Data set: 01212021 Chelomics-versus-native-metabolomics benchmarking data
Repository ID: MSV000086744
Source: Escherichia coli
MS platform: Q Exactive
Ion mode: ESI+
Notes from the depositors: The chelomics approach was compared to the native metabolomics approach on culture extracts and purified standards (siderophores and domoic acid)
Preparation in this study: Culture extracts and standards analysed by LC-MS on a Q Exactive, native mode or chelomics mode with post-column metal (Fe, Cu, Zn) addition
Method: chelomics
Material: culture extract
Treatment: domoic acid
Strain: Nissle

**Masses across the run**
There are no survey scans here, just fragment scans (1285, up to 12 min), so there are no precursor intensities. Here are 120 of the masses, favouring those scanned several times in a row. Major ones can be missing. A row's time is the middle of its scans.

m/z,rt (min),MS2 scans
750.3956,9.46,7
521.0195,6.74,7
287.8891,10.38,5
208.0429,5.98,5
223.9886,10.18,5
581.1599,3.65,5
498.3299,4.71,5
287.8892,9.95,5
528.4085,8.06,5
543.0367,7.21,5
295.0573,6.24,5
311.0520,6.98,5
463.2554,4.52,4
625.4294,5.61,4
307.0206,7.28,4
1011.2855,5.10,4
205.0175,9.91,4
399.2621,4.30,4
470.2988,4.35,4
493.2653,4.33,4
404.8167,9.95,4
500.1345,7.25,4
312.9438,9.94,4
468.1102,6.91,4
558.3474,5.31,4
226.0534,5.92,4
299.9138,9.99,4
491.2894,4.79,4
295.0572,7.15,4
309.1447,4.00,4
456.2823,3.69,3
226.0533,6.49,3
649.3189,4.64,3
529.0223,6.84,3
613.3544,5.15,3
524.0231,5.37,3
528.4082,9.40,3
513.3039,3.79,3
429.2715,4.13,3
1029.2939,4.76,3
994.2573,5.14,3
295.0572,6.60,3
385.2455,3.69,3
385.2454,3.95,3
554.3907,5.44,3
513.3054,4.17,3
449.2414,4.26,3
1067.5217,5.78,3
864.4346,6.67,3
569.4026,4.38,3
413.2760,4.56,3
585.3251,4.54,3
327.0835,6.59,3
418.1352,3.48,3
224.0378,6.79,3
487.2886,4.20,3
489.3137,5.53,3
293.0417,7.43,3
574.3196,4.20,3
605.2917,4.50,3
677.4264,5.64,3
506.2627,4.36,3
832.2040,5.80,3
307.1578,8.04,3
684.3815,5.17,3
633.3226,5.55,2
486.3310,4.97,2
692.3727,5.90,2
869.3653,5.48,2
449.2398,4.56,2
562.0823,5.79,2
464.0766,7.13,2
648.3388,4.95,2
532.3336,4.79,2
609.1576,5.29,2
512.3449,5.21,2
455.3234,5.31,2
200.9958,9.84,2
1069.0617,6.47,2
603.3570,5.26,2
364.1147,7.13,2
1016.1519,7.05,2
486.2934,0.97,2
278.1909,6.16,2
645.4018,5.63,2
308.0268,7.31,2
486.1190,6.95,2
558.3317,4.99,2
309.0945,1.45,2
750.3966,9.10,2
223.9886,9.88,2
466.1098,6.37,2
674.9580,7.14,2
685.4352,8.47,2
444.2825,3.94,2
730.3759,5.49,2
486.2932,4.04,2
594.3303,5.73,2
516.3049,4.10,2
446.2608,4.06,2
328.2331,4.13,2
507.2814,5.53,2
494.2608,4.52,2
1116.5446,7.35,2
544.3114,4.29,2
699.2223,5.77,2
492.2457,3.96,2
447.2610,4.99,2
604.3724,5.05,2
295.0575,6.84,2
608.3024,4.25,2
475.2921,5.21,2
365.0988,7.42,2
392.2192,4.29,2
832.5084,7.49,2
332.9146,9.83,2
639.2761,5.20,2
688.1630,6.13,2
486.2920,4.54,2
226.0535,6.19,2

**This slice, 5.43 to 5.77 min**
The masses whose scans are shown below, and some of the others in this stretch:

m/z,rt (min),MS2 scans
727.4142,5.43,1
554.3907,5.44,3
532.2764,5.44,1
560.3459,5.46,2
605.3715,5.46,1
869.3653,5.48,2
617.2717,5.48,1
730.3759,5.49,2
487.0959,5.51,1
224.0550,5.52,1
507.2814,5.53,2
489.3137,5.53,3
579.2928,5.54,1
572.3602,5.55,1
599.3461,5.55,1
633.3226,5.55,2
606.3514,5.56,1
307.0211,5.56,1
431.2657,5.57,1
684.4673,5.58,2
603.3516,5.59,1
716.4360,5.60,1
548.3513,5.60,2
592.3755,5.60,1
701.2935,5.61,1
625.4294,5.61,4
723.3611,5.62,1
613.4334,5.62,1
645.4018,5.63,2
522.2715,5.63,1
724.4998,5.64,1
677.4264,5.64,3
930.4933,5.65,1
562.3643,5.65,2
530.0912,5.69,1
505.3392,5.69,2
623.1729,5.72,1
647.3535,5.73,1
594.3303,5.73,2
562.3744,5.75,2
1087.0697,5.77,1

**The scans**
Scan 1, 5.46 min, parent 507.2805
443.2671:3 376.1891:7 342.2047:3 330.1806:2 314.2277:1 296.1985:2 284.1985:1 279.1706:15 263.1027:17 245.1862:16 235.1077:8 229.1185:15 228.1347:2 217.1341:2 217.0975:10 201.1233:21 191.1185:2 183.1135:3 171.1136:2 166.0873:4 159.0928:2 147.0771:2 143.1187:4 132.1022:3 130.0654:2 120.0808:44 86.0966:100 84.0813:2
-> Best ion formula, uncertain: C25H39N4O7+. This scan alone may not settle the call. Estimated probability 0.63.
Peak assignments: 86.0966 = C5H12N+; 120.0808 = C8H10N+; 143.1187 = C7H15N2O+; 201.1233 = C9H17N2O3+; 217.0975 = C12H13N2O2+; 229.1185 = C10H17N2O4+; 235.1077 = C12H15N2O3+; 245.1862 = C12H25N2O3+; 263.1027 = C13H15N2O4+; 279.1706 = C15H23N2O3+

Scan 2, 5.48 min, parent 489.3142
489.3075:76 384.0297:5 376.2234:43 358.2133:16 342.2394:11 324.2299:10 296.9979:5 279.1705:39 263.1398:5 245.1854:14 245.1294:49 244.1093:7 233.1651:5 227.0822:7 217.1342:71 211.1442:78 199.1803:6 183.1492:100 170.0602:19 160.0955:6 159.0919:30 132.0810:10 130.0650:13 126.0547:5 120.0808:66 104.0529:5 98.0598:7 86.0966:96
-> Candidate ion formulas, none certain: C28H45N2O3S+ 0.12. Low-mass fragments fit 159.0919 C10H11N2+, 132.0810 C9H10N+, 130.0650 C9H8N+, 120.0808 C8H10N+, 86.0966 C5H12N+.

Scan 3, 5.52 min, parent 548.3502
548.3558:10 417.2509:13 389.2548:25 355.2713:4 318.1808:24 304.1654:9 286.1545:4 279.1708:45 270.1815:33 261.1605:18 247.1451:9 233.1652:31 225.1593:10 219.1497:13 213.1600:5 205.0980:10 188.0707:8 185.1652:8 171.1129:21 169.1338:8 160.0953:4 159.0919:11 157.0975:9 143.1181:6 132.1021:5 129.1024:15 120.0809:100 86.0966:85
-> Candidate ion formulas, none certain: C30H50N3O4S+ 0.14. Low-mass fragments fit 169.1338 C9H17N2O+, 159.0919 C10H11N2+, 157.0975 C7H13N2O2+, 143.1181 C7H15N2O+, 129.1024 C6H13N2O+, 120.0809 C8H10N+, 86.0966 C5H12N+.

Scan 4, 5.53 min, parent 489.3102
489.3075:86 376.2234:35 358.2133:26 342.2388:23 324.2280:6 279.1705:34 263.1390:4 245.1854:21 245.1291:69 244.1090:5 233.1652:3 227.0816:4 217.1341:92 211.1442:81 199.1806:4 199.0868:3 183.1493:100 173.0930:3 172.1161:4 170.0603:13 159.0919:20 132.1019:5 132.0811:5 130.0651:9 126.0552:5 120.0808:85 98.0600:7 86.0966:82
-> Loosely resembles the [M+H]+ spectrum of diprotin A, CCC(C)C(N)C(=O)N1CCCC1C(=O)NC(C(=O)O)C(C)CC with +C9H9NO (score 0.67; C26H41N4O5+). Candidate ion formulas, none certain: C26H41N4O5+ 0.08. Low-mass fragments fit 159.0919 C10H11N2+, 130.0651 C9H8N+, 126.0552 C6H8NO2+, 120.0808 C8H10N+, 86.0966 C5H12N+.

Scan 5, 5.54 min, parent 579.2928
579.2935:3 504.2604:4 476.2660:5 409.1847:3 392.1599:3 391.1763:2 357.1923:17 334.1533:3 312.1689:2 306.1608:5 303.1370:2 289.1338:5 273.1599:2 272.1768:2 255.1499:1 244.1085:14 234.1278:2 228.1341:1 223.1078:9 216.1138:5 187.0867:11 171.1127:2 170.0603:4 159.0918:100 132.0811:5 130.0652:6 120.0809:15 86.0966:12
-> Ion C30H39N6O6+, likely [M+H]+ of C30H38N6O6; structure open. Estimated probability 0.90. Likely class: Polypeptides.
Peak assignments: 86.0966 = C5H12N+; 120.0809 = C8H10N+; 130.0652 = C9H8N+; 132.0811 = C9H10N+; 159.0918 = C10H11N2+; 170.0603 = C11H8NO+; 187.0867 = C11H11N2O+; 216.1138 = C12H14N3O+; 223.1078 = C11H15N2O3+; 244.1085 = C13H14N3O2+; 289.1338 = C19H17N2O+; 306.1608 = C19H20N3O+; 357.1923 = C19H25N4O3+; 476.2660 = C27H34N5O3+ loss of C3H5NO3; 504.2604 = C28H34N5O4+ loss of C2H5NO2; 579.2935 = C30H39N6O6+ (precursor)

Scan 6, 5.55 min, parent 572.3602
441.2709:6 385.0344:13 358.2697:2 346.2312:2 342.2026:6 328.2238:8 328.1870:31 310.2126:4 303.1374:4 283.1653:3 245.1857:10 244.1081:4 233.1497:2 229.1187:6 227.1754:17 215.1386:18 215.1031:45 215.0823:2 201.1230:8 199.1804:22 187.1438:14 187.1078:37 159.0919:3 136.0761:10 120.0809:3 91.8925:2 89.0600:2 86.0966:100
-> Low-mass fragments fit 136.0761 C8H10NO+, 86.0966 C5H12N+.

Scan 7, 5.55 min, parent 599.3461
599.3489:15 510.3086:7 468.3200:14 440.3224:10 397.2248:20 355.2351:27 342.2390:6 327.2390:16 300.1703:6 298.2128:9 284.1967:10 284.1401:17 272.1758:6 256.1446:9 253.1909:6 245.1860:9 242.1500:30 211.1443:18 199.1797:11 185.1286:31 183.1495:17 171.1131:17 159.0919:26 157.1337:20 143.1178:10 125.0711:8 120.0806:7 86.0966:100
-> Low-mass fragments fit 171.1131 C8H15N2O2+, 159.0919 C10H11N2+, 157.1337 C8H17N2O+, 125.0711 C6H9N2O+, 120.0806 C8H10N+, 86.0966 C5H12N+.

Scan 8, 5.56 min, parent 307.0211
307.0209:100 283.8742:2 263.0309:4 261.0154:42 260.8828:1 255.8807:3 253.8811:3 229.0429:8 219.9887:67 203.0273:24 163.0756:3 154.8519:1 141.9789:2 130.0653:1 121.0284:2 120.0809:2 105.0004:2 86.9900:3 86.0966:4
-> Tentatively O=C(O)C1CSC(c2csc(-c3ccccc3O)n2)=N1 (C13H10N2O3S2, [M+H]+). Estimated probability 0.54. Likely class: Carboxylic acids and derivatives.
Possible structures for C13H10N2O3S2 [M+H]+ (probability): O=C(O)C1CSC(c2csc(-c3ccccc3O)n2)=N1 54%; C=COc1ccc2nc(C3=NC(C(=O)O)CS3)sc2c1 6%; O=C(O)C1CSC(C=Cc2nc3ccc(O)cc3s2)=N1 3%; not listed 37%
Peak assignments: 86.9900 = C3H3OS+; 203.0273 = C10H7N2OS+ loss of C3H4O2S; 219.9887 = C10H6NOS2+ loss of C3H5NO2; 229.0429 = C12H9N2OS+ loss of CH2O2S; 261.0154 = C12H9N2OS2+ loss of CH2O2; 263.0309 = C12H11N2OS2+ loss of CO2; 307.0209 = C13H11N2O3S2+ (precursor)

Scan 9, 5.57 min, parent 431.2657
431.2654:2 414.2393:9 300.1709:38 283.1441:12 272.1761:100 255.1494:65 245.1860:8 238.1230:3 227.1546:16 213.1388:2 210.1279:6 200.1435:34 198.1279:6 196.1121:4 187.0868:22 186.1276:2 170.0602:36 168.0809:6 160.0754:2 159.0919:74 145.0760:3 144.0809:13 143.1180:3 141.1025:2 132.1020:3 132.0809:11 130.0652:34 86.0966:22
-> [M+H]+ of C23H34N4O4; a weak lead is CCC(C)C(NC(=O)C(N)Cc1c[nH]c2ccccc12)C(=O)NC(CC(C)C)C(=O)O or something close to it. Estimated probability 0.53.
Possible structures for C23H34N4O4 [M+H]+ (probability): CCC(C)C(NC(=O)C(N)Cc1c[nH]c2ccccc12)C(=O)NC(CC(C)C)C(=O)O 13%; CCC(C)C(NC(=O)C(CC(C)C)NC(=O)C(N)Cc1c[nH]c2ccccc12)C(=O)O 11%; CCC(C)C(NC(=O)C(NC(=O)C(N)Cc1c[nH]c2ccccc12)C(C)CC)C(=O)O 9%; CC(C)CC(NC(=O)C(CC(C)C)NC(=O)C(N)Cc1c[nH]c2ccccc12)C(=O)O 9%; not listed 58%
Peak assignments: 86.0966 = C5H12N+; 130.0652 = C9H8N+; 132.0809 = C9H10N+; 144.0809 = C10H10N+; 159.0919 = C10H11N2+; 168.0809 = C12H10N+; 170.0602 = C11H8NO+; 187.0868 = C11H11N2O+; 196.1121 = C14H14N+; 198.1279 = C14H16N+; 200.1435 = C14H18N+; 210.1279 = C15H16N+; 227.1546 = C15H19N2+; 245.1860 = C12H25N2O3+ loss of C11H10N2O; 255.1494 = C16H19N2O+ loss of C7H16N2O3; 272.1761 = C16H22N3O+ loss of C7H13NO3; 283.1441 = C17H19N2O2+ loss of C6H16N2O2; 300.1709 = C17H22N3O2+ loss of C6H13NO2; 414.2393 = C23H32N3O4+ loss of NH3; 431.2654 = C23H35N4O4+ (precursor)

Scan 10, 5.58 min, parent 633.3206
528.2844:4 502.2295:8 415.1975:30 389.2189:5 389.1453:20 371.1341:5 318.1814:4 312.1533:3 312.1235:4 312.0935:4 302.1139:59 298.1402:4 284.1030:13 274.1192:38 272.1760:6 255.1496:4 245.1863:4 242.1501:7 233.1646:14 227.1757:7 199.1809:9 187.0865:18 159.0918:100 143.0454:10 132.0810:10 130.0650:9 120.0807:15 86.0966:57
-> Ion C30H45N6O9+, likely [M+H]+ of C30H44N6O9; structure open. Estimated probability 0.90. Likely class: Polypeptides.
Peak assignments: 86.0966 = C5H12N+; 120.0807 = C8H10N+; 130.0650 = C9H8N+; 132.0810 = C9H10N+; 143.0454 = C5H7N2O3+; 159.0918 = C10H11N2+; 187.0865 = C11H11N2O+; 199.1809 = C11H23N2O+; 227.1757 = C12H23N2O2+; 233.1646 = C14H21N2O+; 242.1501 = C11H20N3O3+; 245.1863 = C12H25N2O3+; 255.1496 = C16H19N2O+; 272.1760 = C16H22N3O+; 274.1192 = C14H16N3O3+; 284.1030 = C15H14N3O3+; 298.1402 = C13H20N3O5+; 302.1139 = C15H16N3O4+; 318.1814 = C17H24N3O3+; 389.1453 = C18H21N4O6+; 502.2295 = C24H32N5O7+ loss of C6H13NO2; 528.2844 = C27H38N5O6+ loss of C3H7NO3

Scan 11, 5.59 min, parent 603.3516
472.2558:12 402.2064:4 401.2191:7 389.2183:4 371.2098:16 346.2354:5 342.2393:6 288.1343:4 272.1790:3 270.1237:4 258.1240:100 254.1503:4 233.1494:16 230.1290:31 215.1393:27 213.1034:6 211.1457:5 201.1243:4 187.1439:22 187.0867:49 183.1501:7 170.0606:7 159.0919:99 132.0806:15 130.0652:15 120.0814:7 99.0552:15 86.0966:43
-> Ion C30H47N6O7+, likely [M+H]+ of C30H46N6O7; structure open. Estimated probability 0.78.
Peak assignments: 86.0966 = C5H12N+; 99.0552 = C4H7N2O+; 120.0814 = C8H10N+; 130.0652 = C9H8N+; 132.0806 = C9H10N+; 159.0919 = C10H11N2+; 170.0606 = C11H8NO+; 183.1501 = C10H19N2O+; 187.0867 = C11H11N2O+; 187.1439 = C9H19N2O2+; 213.1034 = C13H13N2O+; 215.1393 = C10H19N2O3+; 230.1290 = C13H16N3O+; 233.1494 = C10H21N2O4+; 254.1503 = C12H20N3O3+; 258.1240 = C14H16N3O2+; 288.1343 = C15H18N3O3+; 342.2393 = C17H32N3O4+; 389.2183 = C20H29N4O4+; 401.2191 = C21H29N4O4+; 472.2558 = C24H34N5O5+ loss of C6H13NO2

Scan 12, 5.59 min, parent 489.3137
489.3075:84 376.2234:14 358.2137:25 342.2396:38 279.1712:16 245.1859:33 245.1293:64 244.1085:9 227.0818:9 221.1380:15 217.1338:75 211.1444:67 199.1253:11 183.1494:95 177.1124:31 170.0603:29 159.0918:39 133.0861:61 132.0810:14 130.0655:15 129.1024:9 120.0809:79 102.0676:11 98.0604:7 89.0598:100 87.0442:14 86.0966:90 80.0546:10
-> Low-mass fragments fit 159.0918 C10H11N2+, 133.0861 C6H13O3+, 132.0810 C9H10N+, 130.0655 C9H8N+, 129.1024 C6H13N2O+, 120.0809 C8H10N+, 98.0604 C5H8NO+, 89.0598 C4H9O2+, 87.0442 C4H7O2+, 86.0966 C5H12N+.

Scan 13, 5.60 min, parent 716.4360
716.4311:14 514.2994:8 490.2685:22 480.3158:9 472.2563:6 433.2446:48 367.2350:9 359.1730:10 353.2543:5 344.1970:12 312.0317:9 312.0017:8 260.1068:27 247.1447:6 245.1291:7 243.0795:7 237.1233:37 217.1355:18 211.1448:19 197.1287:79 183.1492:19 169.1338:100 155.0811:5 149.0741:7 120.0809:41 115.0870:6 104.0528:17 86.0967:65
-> Low-mass fragments fit 169.1338 C9H17N2O+, 120.0809 C8H10N+, 115.0870 C5H11N2O+, 86.0967 C5H12N+.

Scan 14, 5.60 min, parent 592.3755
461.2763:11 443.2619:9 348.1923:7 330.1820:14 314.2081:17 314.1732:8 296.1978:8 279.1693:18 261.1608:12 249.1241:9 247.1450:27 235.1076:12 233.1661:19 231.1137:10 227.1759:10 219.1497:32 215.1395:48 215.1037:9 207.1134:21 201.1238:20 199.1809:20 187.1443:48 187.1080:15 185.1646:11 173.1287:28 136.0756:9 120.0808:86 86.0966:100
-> Candidate ion formulas, none certain: C35H50N3O5+ 0.15. Low-mass fragments fit 120.0808 C8H10N+, 86.0966 C5H12N+.

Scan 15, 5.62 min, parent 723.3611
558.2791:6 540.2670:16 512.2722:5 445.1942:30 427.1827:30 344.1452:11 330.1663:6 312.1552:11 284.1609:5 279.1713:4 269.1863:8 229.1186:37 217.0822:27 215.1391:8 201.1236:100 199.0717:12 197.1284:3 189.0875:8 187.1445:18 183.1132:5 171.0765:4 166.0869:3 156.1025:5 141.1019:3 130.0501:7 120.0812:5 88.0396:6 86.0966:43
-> Low-mass fragments fit 130.0501 C5H8NO3+, 88.0396 C3H6NO2+, 86.0966 C5H12N+.

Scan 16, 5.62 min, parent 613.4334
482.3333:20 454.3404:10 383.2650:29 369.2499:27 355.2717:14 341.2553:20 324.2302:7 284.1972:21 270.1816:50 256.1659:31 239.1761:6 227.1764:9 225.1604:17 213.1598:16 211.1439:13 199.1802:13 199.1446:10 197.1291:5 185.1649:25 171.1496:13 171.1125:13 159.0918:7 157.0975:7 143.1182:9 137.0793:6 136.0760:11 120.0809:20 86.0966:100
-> Candidate ion formulas, none certain: C35H57N4O5+ 0.09. Low-mass fragments fit 171.1496 C9H19N2O+, 159.0918 C10H11N2+, 157.0975 C7H13N2O2+, 143.1182 C7H15N2O+, 136.0760 C8H10NO+, 120.0809 C8H10N+, 86.0966 C5H12N+.

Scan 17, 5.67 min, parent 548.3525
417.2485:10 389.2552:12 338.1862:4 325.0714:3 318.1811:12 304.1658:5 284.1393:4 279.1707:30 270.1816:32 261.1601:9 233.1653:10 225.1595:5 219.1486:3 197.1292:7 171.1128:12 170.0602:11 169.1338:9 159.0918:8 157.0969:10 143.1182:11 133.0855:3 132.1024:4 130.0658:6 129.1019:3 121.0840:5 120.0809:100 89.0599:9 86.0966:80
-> Candidate ion formulas, none certain: C30H50N3O4S+ 0.24. Low-mass fragments fit 169.1338 C9H17N2O+, 159.0918 C10H11N2+, 143.1182 C7H15N2O+, 130.0658 C9H8N+, 120.0809 C8H10N+, 89.0599 C4H9O2+, 86.0966 C5H12N+.

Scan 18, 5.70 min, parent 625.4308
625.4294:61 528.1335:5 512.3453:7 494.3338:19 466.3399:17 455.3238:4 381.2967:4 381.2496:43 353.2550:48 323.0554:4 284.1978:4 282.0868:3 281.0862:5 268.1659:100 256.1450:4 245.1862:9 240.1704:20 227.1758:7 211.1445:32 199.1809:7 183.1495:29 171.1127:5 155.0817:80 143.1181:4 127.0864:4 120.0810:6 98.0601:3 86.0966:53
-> Ion C31H57N6O7+, likely [M+H]+ of C31H56N6O7; structure open. This scan alone may not settle the call. Estimated probability 0.72.
Peak assignments: 86.0966 = C5H12N+; 120.0810 = C8H10N+; 127.0864 = C6H11N2O+; 143.1181 = C7H15N2O+; 155.0817 = C7H11N2O2+; 171.1127 = C8H15N2O2+; 183.1495 = C10H19N2O+; 199.1809 = C11H23N2O+; 211.1445 = C11H19N2O2+; 227.1758 = C12H23N2O2+; 240.1704 = C12H22N3O2+; 245.1862 = C12H25N2O3+; 268.1659 = C13H22N3O3+; 381.2496 = C19H33N4O4+; 466.3399 = C24H44N5O4+ loss of C7H13NO3; 494.3338 = C25H44N5O5+ loss of C6H13NO2; 512.3453 = C25H46N5O6+ loss of C6H11NO; 625.4294 = C31H57N6O7+ (precursor)

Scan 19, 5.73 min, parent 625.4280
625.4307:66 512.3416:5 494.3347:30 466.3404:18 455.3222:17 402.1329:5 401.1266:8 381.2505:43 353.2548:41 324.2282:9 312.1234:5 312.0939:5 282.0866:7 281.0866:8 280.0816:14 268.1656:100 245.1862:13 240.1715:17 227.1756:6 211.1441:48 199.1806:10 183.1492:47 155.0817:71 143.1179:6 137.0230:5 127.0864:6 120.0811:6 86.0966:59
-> Best ion formula, uncertain: C31H57N6O7+. This scan alone may not settle the call. Estimated probability 0.68.
Peak assignments: 86.0966 = C5H12N+; 120.0811 = C8H10N+; 127.0864 = C6H11N2O+; 137.0230 = C7H5O3+; 143.1179 = C7H15N2O+; 155.0817 = C7H11N2O2+; 183.1492 = C10H19N2O+; 199.1806 = C11H23N2O+; 211.1441 = C11H19N2O2+; 227.1756 = C12H23N2O2+; 240.1715 = C12H22N3O2+; 245.1862 = C12H25N2O3+; 268.1656 = C13H22N3O3+; 280.0816 = C13H14NO6+; 282.0866 = C15H12N3O3+; 312.0939 = C11H14N5O6+; 324.2282 = C17H30N3O3+; 381.2505 = C19H33N4O4+; 455.3222 = C23H43N4O5+ loss of C8H14N2O2; 466.3404 = C24H44N5O4+ loss of C7H13NO3; 494.3347 = C25H44N5O5+ loss of C6H13NO2; 625.4307 = C31H57N6O7+ (precursor)

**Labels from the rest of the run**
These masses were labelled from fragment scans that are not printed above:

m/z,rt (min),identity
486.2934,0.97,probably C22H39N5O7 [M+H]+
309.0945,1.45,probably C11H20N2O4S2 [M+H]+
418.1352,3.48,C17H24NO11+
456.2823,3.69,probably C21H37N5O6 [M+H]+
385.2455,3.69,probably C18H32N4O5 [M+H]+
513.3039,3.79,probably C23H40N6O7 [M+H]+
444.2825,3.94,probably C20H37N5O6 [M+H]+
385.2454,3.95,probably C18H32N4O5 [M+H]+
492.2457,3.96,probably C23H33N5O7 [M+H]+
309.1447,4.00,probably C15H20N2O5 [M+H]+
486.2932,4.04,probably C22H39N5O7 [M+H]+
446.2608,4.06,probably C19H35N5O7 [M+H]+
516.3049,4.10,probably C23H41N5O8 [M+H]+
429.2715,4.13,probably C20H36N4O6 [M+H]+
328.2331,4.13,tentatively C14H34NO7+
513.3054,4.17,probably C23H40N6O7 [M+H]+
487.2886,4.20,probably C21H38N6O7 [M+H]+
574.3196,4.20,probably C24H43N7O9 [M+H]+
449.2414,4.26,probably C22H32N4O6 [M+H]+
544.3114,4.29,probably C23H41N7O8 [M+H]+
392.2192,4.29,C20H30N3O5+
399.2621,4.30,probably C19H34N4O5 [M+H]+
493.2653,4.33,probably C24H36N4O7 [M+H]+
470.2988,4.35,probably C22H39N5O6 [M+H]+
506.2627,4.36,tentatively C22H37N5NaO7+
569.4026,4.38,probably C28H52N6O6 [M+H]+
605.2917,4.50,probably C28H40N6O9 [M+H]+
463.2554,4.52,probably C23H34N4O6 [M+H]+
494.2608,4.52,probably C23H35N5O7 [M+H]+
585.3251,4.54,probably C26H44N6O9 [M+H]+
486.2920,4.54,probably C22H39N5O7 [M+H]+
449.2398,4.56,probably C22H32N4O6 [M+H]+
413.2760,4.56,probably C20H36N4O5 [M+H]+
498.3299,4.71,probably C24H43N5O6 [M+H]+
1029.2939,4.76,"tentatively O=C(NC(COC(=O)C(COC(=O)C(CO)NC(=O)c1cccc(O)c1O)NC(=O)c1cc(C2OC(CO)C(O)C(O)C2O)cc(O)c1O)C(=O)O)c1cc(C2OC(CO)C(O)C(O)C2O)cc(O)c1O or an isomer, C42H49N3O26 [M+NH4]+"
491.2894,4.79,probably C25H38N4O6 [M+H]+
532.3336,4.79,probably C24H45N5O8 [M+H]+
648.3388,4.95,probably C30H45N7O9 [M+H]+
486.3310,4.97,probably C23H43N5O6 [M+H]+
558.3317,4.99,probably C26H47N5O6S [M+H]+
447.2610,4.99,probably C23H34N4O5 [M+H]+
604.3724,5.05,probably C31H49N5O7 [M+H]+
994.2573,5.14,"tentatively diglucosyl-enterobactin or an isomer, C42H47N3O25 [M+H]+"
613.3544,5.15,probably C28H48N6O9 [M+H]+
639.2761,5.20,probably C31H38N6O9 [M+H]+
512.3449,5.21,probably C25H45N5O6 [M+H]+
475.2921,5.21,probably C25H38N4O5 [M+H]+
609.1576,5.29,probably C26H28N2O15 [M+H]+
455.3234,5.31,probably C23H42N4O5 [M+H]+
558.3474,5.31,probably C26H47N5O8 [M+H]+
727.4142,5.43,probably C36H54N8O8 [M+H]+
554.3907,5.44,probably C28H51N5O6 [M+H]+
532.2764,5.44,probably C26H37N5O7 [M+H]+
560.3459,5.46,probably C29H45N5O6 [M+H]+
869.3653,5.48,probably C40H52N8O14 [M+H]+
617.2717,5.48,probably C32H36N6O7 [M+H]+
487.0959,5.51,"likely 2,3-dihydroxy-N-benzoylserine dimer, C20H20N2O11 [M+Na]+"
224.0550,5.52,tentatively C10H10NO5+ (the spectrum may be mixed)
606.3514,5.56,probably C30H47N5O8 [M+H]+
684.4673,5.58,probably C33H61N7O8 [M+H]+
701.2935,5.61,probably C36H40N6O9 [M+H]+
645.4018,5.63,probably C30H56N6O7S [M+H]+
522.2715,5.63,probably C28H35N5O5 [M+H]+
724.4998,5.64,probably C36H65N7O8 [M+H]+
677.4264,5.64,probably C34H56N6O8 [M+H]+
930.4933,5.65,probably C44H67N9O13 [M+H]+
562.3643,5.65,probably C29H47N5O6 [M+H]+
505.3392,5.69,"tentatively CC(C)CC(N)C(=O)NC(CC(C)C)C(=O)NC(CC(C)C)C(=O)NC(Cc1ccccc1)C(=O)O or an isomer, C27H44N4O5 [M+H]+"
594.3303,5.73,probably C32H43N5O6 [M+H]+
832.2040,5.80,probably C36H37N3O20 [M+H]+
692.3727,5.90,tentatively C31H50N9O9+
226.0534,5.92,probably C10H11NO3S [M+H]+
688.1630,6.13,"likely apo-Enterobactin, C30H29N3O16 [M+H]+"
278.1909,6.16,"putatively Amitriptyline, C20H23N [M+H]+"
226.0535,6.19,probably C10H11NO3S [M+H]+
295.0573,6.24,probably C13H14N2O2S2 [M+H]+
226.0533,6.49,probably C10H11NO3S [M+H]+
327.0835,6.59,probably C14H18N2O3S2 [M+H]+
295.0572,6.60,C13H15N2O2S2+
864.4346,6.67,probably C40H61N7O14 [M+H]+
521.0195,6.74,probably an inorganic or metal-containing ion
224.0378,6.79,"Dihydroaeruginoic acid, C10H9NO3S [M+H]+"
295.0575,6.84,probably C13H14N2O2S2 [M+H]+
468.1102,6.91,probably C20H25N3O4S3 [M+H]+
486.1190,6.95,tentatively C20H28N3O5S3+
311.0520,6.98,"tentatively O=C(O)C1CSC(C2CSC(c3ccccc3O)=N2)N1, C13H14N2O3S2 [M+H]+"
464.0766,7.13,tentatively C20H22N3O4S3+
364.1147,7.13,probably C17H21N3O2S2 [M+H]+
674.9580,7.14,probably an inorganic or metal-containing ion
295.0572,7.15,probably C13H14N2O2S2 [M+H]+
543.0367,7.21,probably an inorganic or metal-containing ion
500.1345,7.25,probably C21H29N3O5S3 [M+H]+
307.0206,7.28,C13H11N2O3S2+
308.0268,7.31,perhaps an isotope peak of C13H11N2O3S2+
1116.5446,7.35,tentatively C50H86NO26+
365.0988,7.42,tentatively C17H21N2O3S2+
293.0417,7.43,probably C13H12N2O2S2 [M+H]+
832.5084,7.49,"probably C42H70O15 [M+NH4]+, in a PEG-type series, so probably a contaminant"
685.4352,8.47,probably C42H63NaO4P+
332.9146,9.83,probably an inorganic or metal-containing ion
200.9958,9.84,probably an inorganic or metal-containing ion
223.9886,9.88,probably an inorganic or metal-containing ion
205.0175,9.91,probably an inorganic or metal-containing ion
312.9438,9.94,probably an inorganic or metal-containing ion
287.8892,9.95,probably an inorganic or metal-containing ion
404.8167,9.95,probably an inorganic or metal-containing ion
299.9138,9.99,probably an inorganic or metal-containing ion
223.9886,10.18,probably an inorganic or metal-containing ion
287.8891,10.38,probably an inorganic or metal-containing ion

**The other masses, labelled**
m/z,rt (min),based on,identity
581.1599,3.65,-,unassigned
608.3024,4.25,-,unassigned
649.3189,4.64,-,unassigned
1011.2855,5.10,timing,probably [M+NH4]+ of the molecule that gives 994.2573 (tentatively diglucosyl-enterobactin or an isomer)
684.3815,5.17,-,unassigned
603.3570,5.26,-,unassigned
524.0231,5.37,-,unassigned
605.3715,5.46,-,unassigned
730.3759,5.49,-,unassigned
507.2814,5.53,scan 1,tentatively C25H39N4O7+
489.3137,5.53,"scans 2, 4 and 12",unassigned
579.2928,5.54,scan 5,probably C30H38N6O6 [M+H]+
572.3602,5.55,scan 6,unassigned
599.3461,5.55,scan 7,unassigned
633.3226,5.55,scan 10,probably C30H44N6O9 [M+H]+
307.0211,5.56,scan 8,"tentatively O=C(O)C1CSC(c2csc(-c3ccccc3O)n2)=N1, C13H10N2O3S2 [M+H]+"
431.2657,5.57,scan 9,"tentatively CCC(C)C(NC(=O)C(N)Cc1c[nH]c2ccccc12)C(=O)NC(CC(C)C)C(=O)O or an isomer, C23H34N4O4 [M+H]+"
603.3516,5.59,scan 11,probably C30H46N6O7 [M+H]+
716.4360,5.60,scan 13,unassigned
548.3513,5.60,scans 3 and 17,unassigned
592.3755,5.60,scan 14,unassigned
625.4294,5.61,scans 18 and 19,probably C31H56N6O7 [M+H]+
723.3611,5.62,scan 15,unassigned
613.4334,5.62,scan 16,unassigned
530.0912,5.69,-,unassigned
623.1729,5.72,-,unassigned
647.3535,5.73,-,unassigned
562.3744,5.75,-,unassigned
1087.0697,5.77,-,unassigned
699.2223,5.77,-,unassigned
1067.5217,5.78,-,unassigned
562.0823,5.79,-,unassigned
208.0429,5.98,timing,probably [M+H-H2O]+ of the molecule that gives 226.0534 (C10H11NO3S)
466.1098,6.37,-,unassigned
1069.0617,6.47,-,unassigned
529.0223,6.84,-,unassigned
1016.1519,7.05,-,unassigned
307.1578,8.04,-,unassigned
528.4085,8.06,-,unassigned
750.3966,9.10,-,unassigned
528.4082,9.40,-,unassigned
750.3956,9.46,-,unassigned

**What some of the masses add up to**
- At 5.14 min, 2 masses probably come from one molecule, tentatively diglucosyl-enterobactin or an isomer (C42H47N3O25): 994.2573 [M+H]+ and 1011.2855 [M+NH4]+.
- At 5.92 min, 2 masses probably come from one molecule, C10H11NO3S: 226.0534 [M+H]+ and 208.0429 [M+H-H2O]+.